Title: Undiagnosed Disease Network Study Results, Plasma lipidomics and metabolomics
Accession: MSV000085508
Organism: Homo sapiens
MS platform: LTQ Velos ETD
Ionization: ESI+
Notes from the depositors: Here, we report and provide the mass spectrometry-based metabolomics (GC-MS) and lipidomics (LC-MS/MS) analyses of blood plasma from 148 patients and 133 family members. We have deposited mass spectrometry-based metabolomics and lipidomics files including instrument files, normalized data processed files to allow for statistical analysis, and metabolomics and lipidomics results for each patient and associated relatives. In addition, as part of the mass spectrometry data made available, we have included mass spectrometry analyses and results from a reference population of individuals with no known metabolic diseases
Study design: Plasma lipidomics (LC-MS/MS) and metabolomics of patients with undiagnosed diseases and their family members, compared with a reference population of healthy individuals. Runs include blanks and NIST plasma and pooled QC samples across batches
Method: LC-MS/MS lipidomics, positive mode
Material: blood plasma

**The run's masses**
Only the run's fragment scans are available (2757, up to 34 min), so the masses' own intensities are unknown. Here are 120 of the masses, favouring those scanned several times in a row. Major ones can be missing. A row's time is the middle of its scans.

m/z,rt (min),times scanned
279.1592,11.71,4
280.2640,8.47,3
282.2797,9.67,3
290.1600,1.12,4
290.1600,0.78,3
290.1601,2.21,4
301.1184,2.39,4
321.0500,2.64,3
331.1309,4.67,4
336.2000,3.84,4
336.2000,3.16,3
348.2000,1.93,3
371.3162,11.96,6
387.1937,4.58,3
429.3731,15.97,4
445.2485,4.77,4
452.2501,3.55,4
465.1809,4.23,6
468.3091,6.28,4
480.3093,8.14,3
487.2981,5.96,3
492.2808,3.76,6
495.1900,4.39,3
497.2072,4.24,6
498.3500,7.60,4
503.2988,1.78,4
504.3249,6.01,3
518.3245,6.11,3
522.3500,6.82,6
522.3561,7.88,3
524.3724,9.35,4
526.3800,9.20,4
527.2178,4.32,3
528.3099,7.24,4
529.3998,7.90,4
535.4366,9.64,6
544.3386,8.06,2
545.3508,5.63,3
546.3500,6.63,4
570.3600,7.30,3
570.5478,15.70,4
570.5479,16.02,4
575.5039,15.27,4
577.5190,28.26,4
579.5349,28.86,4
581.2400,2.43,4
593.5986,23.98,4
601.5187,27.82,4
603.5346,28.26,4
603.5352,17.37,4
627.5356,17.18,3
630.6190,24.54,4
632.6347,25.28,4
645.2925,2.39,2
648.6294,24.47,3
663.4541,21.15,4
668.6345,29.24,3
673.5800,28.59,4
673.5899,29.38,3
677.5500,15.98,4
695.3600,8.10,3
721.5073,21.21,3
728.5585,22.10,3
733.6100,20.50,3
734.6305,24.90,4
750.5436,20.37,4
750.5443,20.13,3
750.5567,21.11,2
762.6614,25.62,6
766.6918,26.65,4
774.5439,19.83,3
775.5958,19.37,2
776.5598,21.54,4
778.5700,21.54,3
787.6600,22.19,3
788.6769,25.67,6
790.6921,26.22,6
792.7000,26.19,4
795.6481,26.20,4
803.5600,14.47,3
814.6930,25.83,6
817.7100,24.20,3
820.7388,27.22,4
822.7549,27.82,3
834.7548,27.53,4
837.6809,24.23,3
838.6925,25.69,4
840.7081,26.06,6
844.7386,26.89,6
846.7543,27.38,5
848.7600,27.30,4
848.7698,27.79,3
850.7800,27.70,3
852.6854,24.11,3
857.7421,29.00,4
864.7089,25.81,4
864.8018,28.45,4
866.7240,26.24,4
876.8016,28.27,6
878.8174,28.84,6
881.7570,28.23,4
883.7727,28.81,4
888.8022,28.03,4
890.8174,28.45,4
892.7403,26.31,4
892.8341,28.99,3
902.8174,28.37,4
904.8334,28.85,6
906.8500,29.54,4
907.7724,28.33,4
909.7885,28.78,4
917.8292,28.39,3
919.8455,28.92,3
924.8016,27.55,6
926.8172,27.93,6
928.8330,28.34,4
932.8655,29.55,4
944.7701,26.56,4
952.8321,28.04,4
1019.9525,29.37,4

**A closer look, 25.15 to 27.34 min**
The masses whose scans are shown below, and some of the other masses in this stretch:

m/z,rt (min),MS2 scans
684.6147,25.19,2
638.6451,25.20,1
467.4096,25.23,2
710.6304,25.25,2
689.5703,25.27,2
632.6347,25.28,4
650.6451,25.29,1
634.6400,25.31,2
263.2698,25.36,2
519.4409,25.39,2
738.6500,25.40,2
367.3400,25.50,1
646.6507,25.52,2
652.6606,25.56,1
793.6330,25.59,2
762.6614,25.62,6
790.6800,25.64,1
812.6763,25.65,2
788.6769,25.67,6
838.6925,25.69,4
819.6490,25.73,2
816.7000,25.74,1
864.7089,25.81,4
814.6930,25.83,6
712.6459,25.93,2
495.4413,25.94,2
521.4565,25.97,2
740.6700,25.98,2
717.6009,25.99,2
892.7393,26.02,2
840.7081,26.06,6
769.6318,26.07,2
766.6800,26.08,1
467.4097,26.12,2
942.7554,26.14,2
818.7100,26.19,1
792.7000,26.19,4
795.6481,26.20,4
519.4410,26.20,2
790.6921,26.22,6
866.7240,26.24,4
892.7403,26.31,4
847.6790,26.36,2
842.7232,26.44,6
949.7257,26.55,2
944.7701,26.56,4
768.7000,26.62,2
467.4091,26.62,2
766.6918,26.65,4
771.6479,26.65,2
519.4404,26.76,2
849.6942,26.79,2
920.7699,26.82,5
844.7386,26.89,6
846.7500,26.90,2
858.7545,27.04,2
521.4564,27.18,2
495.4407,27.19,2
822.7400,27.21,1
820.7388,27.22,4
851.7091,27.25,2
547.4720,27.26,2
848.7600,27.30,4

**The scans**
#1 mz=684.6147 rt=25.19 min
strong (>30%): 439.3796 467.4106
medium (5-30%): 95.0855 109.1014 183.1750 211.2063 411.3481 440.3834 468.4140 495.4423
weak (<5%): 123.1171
Level 3: TG 38:0 | C41H78O6 | [M+NH4]+.
Peaks: 95.0855 = C7H11+; 109.1014 = C8H13+; 123.1171 = C9H15+; 183.1750 = C12H23O+; 211.2063 = C14H27O+; 411.3481 = C25H47O4+; 439.3796 = C27H51O4+; 467.4106 = C29H55O4+; 495.4423 = C31H59O4+

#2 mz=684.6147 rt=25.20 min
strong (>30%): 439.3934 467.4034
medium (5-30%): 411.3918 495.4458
The ion is C41H82NO6+. This scan alone may not settle the call. Much of the strong signal is not assigned to this ion.

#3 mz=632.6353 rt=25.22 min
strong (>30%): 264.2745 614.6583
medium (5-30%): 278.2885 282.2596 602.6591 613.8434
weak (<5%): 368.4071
Best ion formula, uncertain: C42H82NO2+. This scan alone may not settle the call. Much of the strong signal is not assigned to this ion.

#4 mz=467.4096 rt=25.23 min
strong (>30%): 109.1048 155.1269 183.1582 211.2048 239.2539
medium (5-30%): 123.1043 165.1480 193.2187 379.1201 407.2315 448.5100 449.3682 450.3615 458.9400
Best ion formula, uncertain: C29H55O4+. Possibly formed in the source.

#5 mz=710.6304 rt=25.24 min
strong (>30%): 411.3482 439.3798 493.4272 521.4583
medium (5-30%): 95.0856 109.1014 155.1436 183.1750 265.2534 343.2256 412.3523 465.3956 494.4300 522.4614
Level 3: TG 40:1 | C43H80O6 | [M+NH4]+. Sum composition; the individual chains are not resolved.
Peaks: 95.0856 = C7H11+; 109.1014 = C8H13+; 155.1436 = C10H19O+; 183.1750 = C12H23O+; 265.2534 = C18H33O+; 411.3482 = C25H47O4+; 439.3798 = C27H51O4+; 465.3956 = C29H53O4+; 493.4272 = C31H57O4+; 521.4583 = C33H61O4+

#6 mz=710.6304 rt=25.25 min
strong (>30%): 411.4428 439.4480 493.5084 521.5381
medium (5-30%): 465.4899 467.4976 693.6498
The ion is C43H84NO6+. This scan alone may not settle the call.

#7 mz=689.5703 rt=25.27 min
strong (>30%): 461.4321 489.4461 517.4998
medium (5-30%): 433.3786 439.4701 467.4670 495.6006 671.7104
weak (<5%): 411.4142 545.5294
Comes out with scan 1, and together they fit one molecule, C41H78O6, as [M+NH4]+ there and [M+Na]+ here. So this ion is probably C41H78NaO6+.

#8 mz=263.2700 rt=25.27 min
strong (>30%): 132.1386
Best ion formula, uncertain: C14H35N2O2+.
Peaks: 132.1386 = C7H18NO+

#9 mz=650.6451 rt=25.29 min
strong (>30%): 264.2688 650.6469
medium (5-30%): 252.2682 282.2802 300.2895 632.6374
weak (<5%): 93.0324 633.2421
Cer 18:1;O2/24:0, C42H83NO3, [M+H]+; ceramide by its class-specific fragments. Double-bond positions are not determined.
Peaks: 252.2682 = C17H34N+; 264.2688 = C18H34N+; 282.2802 = C18H36NO+; 300.2895 = C18H38NO2+; 632.6374 = C42H82NO2+ (H2O lost); 650.6469 = C42H84NO3+ (precursor)

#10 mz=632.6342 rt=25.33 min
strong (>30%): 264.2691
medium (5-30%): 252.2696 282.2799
Comes out with scan 9, and together they fit one molecule, C42H83NO3, as [M+H]+ there and [M+H-H2O]+ here. Lipid: Cer 18:1;O2/24:0 (C42H83NO3, [M+H-H2O]+).
Peaks: 252.2696 = C17H34N+; 264.2691 = C18H34N+; 282.2799 = C18H36NO+

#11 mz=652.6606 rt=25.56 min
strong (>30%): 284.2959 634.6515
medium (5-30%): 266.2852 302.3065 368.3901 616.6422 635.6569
[M+H]+ of Cer 42:0;O2, C42H85NO3; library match, given at the level the spectrum supports. Compound class: ceramide.
Peaks: 266.2852 = C18H36N+; 284.2959 = C18H38NO+; 302.3065 = C18H40NO2+; 368.3901 = C24H50NO+; 616.6422 = C42H82NO+ (2 H2O lost); 634.6515 = C42H84NO2+ (H2O lost)

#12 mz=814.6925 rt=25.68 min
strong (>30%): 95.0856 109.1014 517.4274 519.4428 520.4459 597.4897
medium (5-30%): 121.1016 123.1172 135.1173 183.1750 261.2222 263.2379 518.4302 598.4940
[M+NH4]+ of TG 48:5, C51H88O6 (rule-based lipid annotation). Only the total of carbons and double bonds is known.
Peaks: 95.0856 = C7H11+; 109.1014 = C8H13+; 121.1016 = C9H13+; 123.1172 = C9H15+; 135.1173 = C10H15+; 183.1750 = C12H23O+; 261.2222 = C18H29O+; 263.2379 = C18H31O+; 517.4274 = C33H57O4+; 519.4428 = C33H59O4+; 597.4897 = C39H65O4+

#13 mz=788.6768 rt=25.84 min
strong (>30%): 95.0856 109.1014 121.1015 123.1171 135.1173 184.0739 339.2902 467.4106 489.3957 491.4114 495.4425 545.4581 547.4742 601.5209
triacylglycerol; TG 46:4; C49H86O6; [M+NH4]+. Only the total of carbons and double bonds is known.
Peaks: 95.0856 = C7H11+; 109.1014 = C8H13+; 121.1015 = C9H13+; 123.1171 = C9H15+; 135.1173 = C10H15+; 339.2902 = C21H39O3+; 467.4106 = C29H55O4+; 489.3957 = C31H53O4+; 491.4114 = C31H55O4+; 495.4425 = C31H59O4+; 545.4581 = C35H61O4+; 547.4742 = C35H63O4+; 601.5209 = C39H69O4+

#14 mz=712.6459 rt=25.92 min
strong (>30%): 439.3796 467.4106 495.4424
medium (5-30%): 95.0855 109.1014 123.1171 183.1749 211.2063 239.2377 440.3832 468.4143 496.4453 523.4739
Level 3: TG 40:0 | C43H82O6 | [M+NH4]+.
Peaks: 95.0855 = C7H11+; 109.1014 = C8H13+; 123.1171 = C9H15+; 183.1749 = C12H23O+; 211.2063 = C14H27O+; 239.2377 = C16H31O+; 439.3796 = C27H51O4+; 467.4106 = C29H55O4+; 495.4424 = C31H59O4+; 523.4739 = C33H63O4+

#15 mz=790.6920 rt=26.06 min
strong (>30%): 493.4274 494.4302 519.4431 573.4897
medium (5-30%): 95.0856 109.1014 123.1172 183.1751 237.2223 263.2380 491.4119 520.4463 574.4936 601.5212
Lipid: TG 46:3 (C49H88O6, [M+NH4]+). Only the total of carbons and double bonds is known.
Peaks: 95.0856 = C7H11+; 109.1014 = C8H13+; 123.1172 = C9H15+; 183.1751 = C12H23O+; 237.2223 = C16H29O+; 263.2380 = C18H31O+; 491.4119 = C31H55O4+; 493.4274 = C31H57O4+; 519.4431 = C33H59O4+; 573.4897 = C37H65O4+; 601.5212 = C39H69O4+

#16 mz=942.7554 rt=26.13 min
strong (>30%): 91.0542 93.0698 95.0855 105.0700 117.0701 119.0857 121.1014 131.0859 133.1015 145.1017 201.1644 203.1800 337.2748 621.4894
[M+NH4]+ of TG 58:11, C61H96O6 (rule-based lipid annotation). Only the total of carbons and double bonds is known.
Peaks: 91.0542 = C7H7+; 93.0698 = C7H9+; 95.0855 = C7H11+; 105.0700 = C8H9+; 117.0701 = C9H9+; 119.0857 = C9H11+; 121.1014 = C9H13+; 131.0859 = C10H11+; 133.1015 = C10H13+; 145.1017 = C11H13+; 201.1644 = C15H21+; 203.1800 = C15H23+; 337.2748 = C21H37O3+; 621.4894 = C41H65O4+

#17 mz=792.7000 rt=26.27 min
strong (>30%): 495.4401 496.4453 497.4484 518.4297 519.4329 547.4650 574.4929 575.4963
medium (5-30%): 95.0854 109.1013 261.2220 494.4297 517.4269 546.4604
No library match. No formula scored well. Fragments with one fitting formula: 109.1013 C8H13+, 95.0854 C7H11+.

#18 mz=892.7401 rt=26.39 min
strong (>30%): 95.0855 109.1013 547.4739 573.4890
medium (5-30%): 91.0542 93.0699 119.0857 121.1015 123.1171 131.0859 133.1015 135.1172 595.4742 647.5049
[M+NH4]+ of TG 54:8, C57H94O6 (rule-based lipid annotation).
Peaks: 91.0542 = C7H7+; 93.0699 = C7H9+; 95.0855 = C7H11+; 109.1013 = C8H13+; 119.0857 = C9H11+; 121.1015 = C9H13+; 123.1171 = C9H15+; 131.0859 = C10H11+; 133.1015 = C10H13+; 135.1172 = C10H15+; 547.4739 = C35H63O4+; 573.4890 = C37H65O4+; 595.4742 = C39H63O4+; 647.5049 = C43H67O4+

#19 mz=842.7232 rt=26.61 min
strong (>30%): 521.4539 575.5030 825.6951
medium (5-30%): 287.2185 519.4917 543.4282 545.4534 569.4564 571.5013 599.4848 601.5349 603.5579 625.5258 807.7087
triacylglycerol; TG 50:5; C53H92O6; [M+NH4]+. Only the total of carbons and double bonds is known.
Peaks: 519.4917 = C38H63+; 543.4282 = C34H57NO4+•; 569.4564 = C37H61O4+; 575.5030 = C37H67O4+; 603.5579 = C36H75O6+; 825.6951 = C53H93O6+ (NH3 lost)

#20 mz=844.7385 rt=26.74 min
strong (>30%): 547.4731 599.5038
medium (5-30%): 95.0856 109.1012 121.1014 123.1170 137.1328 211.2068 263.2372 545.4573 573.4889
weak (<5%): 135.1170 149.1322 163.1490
[M+NH4]+ of TG 50:4, C53H94O6 (rule-based lipid annotation). Sum composition; the individual chains are not resolved.
Peaks: 95.0856 = C7H11+; 109.1012 = C8H13+; 121.1014 = C9H13+; 123.1170 = C9H15+; 135.1170 = C10H15+; 137.1328 = C10H17+; 149.1322 = C11H17+; 163.1490 = C12H19+; 211.2068 = C14H27O+; 263.2372 = C18H31O+; 545.4573 = C35H61O4+; 547.4731 = C35H63O4+; 573.4889 = C37H65O4+; 599.5038 = C39H67O4+

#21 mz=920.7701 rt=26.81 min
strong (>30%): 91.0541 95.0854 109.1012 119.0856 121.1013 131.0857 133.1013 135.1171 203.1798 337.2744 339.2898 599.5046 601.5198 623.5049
Level 3: TG 56:8 | C59H98O6 | [M+NH4]+.
Peaks: 91.0541 = C7H7+; 95.0854 = C7H11+; 109.1012 = C8H13+; 119.0856 = C9H11+; 121.1013 = C9H13+; 131.0857 = C10H11+; 133.1013 = C10H13+; 135.1171 = C10H15+; 203.1798 = C15H23+; 337.2744 = C21H37O3+; 339.2898 = C21H39O3+; 599.5046 = C39H67O4+; 601.5198 = C39H69O4+; 623.5049 = C41H67O4+

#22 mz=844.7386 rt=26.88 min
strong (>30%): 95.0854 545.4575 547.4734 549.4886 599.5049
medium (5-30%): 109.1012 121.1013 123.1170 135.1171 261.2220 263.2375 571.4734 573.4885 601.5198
Level 3: TG 50:4 | C53H94O6 | [M+NH4]+.
Peaks: 95.0854 = C7H11+; 109.1012 = C8H13+; 121.1013 = C9H13+; 123.1170 = C9H15+; 135.1171 = C10H15+; 261.2220 = C18H29O+; 263.2375 = C18H31O+; 545.4575 = C35H61O4+; 547.4734 = C35H63O4+; 549.4886 = C35H65O4+; 571.4734 = C37H63O4+; 573.4885 = C37H65O4+; 599.5049 = C39H67O4+; 601.5198 = C39H69O4+

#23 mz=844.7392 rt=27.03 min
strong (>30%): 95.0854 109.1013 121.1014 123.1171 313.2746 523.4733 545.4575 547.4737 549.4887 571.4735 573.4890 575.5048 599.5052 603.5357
triacylglycerol; TG 50:4; C53H94O6; [M+NH4]+.
Peaks: 95.0854 = C7H11+; 109.1013 = C8H13+; 121.1014 = C9H13+; 123.1171 = C9H15+; 313.2746 = C19H37O3+; 523.4733 = C33H63O4+; 545.4575 = C35H61O4+; 547.4737 = C35H63O4+; 549.4887 = C35H65O4+; 571.4735 = C37H63O4+; 573.4890 = C37H65O4+; 575.5048 = C37H67O4+; 599.5052 = C39H67O4+; 603.5357 = C39H71O4+

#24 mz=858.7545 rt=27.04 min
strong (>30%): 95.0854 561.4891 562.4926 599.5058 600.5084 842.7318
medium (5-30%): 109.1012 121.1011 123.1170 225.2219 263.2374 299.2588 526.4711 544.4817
triacylglycerol; TG 51:4; C54H96O6; [M+NH4]+. Sum composition; the individual chains are not resolved.
Peaks: 95.0854 = C7H11+; 109.1012 = C8H13+; 121.1011 = C9H13+; 123.1170 = C9H15+; 225.2219 = C15H29O+; 263.2374 = C18H31O+; 299.2588 = C18H35O3+; 561.4891 = C36H65O4+; 599.5058 = C39H67O4+

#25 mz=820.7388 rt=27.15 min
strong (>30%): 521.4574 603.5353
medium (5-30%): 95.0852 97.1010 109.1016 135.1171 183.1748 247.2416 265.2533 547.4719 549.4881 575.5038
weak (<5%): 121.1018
[M+NH4]+ of TG 48:2, C51H94O6 (rule-based lipid annotation). Only the total of carbons and double bonds is known.
Peaks: 95.0852 = C7H11+; 97.1010 = C7H13+; 109.1016 = C8H13+; 121.1018 = C9H13+; 135.1171 = C10H15+; 183.1748 = C12H23O+; 247.2416 = C18H31+; 265.2533 = C18H33O+; 521.4574 = C33H61O4+; 547.4719 = C35H63O4+; 549.4881 = C35H65O4+; 575.5038 = C37H67O4+; 603.5353 = C39H71O4+

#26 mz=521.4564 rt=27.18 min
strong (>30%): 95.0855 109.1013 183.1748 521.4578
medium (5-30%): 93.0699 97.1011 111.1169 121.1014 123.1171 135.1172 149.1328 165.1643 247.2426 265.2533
The ion is C33H61O4+. Likely class: Glycerolipids.
Peaks: 93.0699 = C7H9+; 95.0855 = C7H11+; 97.1011 = C7H13+; 109.1013 = C8H13+; 111.1169 = C8H15+; 121.1014 = C9H13+; 123.1171 = C9H15+; 135.1172 = C10H15+; 149.1328 = C11H17+; 165.1643 = C12H21+; 183.1748 = C12H23O+; 247.2426 = C18H31+; 265.2533 = C18H33O+; 521.4578 = C33H61O4+ (precursor)

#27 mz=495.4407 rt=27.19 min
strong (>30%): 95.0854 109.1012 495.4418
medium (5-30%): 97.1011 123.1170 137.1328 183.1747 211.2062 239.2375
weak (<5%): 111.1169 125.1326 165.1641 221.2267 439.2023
The ion is C31H59O4+. Likely class: Glycerolipids.
Peaks: 95.0854 = C7H11+; 97.1011 = C7H13+; 109.1012 = C8H13+; 111.1169 = C8H15+; 123.1170 = C9H15+; 125.1326 = C9H17+; 137.1328 = C10H17+; 165.1641 = C12H21+; 183.1747 = C12H23O+; 211.2062 = C14H27O+; 221.2267 = C16H29+; 239.2375 = C16H31O+; 495.4418 = C31H59O4+ (precursor)

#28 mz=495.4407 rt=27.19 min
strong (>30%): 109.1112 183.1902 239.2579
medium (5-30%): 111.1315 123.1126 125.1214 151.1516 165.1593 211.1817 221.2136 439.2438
The ion is C31H59O4+. This scan alone may not settle the call.

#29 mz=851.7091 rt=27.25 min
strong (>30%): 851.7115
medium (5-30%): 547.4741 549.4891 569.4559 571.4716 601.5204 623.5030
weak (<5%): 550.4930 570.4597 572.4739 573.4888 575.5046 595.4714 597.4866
Ion C53H96NaO6+, likely [M+Na]+ of C53H96O6; structure open. Likely class: Glycerolipids.
Peaks: 547.4741 = C35H63O4+; 549.4891 = C35H65O4+; 575.5046 = C37H67O4+; 595.4714 = C37H64NaO4+; 623.5030 = C39H68NaO4+; 851.7115 = C53H96NaO6+ (precursor)

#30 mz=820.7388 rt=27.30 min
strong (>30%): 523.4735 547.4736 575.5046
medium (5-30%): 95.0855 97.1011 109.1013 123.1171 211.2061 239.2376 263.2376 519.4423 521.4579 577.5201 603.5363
Level 3: TG 48:2 | C51H94O6 | [M+NH4]+. Sum composition; the individual chains are not resolved.
Peaks: 95.0855 = C7H11+; 97.1011 = C7H13+; 109.1013 = C8H13+; 123.1171 = C9H15+; 211.2061 = C14H27O+; 239.2376 = C16H31O+; 263.2376 = C18H31O+; 519.4423 = C33H59O4+; 521.4579 = C33H61O4+; 523.4735 = C33H63O4+; 547.4736 = C35H63O4+; 575.5046 = C37H67O4+; 577.5201 = C37H69O4+; 603.5363 = C39H71O4+

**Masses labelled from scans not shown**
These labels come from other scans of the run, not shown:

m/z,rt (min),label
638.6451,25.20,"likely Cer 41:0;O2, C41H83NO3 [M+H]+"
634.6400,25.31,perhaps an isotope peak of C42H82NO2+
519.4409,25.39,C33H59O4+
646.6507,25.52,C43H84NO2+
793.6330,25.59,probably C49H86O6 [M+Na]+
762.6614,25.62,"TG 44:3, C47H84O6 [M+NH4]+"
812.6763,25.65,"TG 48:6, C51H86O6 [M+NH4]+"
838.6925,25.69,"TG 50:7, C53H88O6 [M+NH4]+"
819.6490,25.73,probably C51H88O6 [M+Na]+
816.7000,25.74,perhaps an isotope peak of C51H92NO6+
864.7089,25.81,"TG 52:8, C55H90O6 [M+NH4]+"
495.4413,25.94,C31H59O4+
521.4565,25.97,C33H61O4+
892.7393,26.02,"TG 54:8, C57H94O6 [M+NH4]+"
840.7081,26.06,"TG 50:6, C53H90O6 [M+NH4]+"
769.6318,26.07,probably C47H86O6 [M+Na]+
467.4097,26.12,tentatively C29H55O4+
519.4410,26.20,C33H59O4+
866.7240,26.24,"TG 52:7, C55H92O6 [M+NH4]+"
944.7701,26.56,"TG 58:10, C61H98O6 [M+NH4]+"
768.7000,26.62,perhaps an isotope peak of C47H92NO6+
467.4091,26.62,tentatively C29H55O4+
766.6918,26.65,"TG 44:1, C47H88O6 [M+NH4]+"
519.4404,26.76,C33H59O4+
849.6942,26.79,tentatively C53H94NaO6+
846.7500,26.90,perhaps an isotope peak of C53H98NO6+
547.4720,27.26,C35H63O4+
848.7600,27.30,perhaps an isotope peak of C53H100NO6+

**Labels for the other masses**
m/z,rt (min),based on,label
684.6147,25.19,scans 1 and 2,"TG 38:0, C41H78O6 [M+NH4]+"
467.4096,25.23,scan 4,tentatively C29H55O4+
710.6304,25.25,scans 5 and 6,"TG 40:1, C43H80O6 [M+NH4]+"
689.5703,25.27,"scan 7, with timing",probably [M+Na]+ of the molecule that gives 684.6147 (TG 38:0)
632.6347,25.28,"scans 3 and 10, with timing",probably [M+H-H2O]+ of the molecule that gives 650.6451 (Cer 18:1;O2/24:0)
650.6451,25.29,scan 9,"Cer 18:1;O2/24:0, C42H83NO3 [M+H]+"
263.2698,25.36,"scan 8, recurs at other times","tentatively C14H35N2O2+ (perhaps background, or a peak's tail)"
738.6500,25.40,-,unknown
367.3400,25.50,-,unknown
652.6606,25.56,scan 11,"putatively Cer 42:0;O2, C42H85NO3 [M+H]+"
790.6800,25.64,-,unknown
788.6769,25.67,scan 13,"TG 46:4, C49H86O6 [M+NH4]+"
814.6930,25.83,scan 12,"TG 48:5, C51H88O6 [M+NH4]+"
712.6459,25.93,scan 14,"TG 40:0, C43H82O6 [M+NH4]+"
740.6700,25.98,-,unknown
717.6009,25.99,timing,probably [M+Na]+ of the molecule that gives 712.6459 (TG 40:0)
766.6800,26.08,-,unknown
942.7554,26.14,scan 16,"TG 58:11, C61H96O6 [M+NH4]+"
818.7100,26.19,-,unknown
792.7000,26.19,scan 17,unknown
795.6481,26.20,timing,probably [M+Na]+ of the molecule that gives 790.6921 (TG 46:3)
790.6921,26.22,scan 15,"TG 46:3, C49H88O6 [M+NH4]+"
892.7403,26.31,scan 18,"TG 54:8, C57H94O6 [M+NH4]+"
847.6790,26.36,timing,probably [M+Na]+ of the molecule that gives 842.7232 (TG 50:5)
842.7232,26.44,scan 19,"TG 50:5, C53H92O6 [M+NH4]+"
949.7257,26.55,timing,probably [M+Na]+ of the molecule that gives 944.7701 (TG 58:10)
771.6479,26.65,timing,probably [M+Na]+ of the molecule that gives 766.6918 (TG 44:1)
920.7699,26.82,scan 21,"TG 56:8, C59H98O6 [M+NH4]+"
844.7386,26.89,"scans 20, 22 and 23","TG 50:4, C53H94O6 [M+NH4]+"
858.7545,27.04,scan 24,"TG 51:4, C54H96O6 [M+NH4]+"
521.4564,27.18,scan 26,C33H61O4+
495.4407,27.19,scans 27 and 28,C31H59O4+
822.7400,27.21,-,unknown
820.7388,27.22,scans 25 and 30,"TG 48:2, C51H94O6 [M+NH4]+"
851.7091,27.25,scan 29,probably C53H96O6 [M+Na]+

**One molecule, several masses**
- At 25.19 min, 2 masses probably come from one molecule, TG 38:0 (C41H78O6): 684.6147 [M+NH4]+ and 689.5703 [M+Na]+.
- At 25.29 min, 2 masses probably come from one molecule, Cer 18:1;O2/24:0 (C42H83NO3): 650.6451 [M+H]+ and 632.6347 [M+H-H2O]+.
- At 25.93 min, 2 masses probably come from one molecule, TG 40:0 (C43H82O6): 712.6459 [M+NH4]+ and 717.6009 [M+Na]+.
- At 26.22 min, 2 masses probably come from one molecule, TG 46:3 (C49H88O6): 790.6921 [M+NH4]+ and 795.6481 [M+Na]+.
- At 26.44 min, 2 masses probably come from one molecule, TG 50:5 (C53H92O6): 842.7232 [M+NH4]+ and 847.6790 [M+Na]+.
- At 26.56 min, 2 masses probably come from one molecule, TG 58:10 (C61H98O6): 944.7701 [M+NH4]+ and 949.7257 [M+Na]+.
- At 26.65 min, 2 masses probably come from one molecule, TG 44:1 (C47H88O6): 766.6918 [M+NH4]+ and 771.6479 [M+Na]+.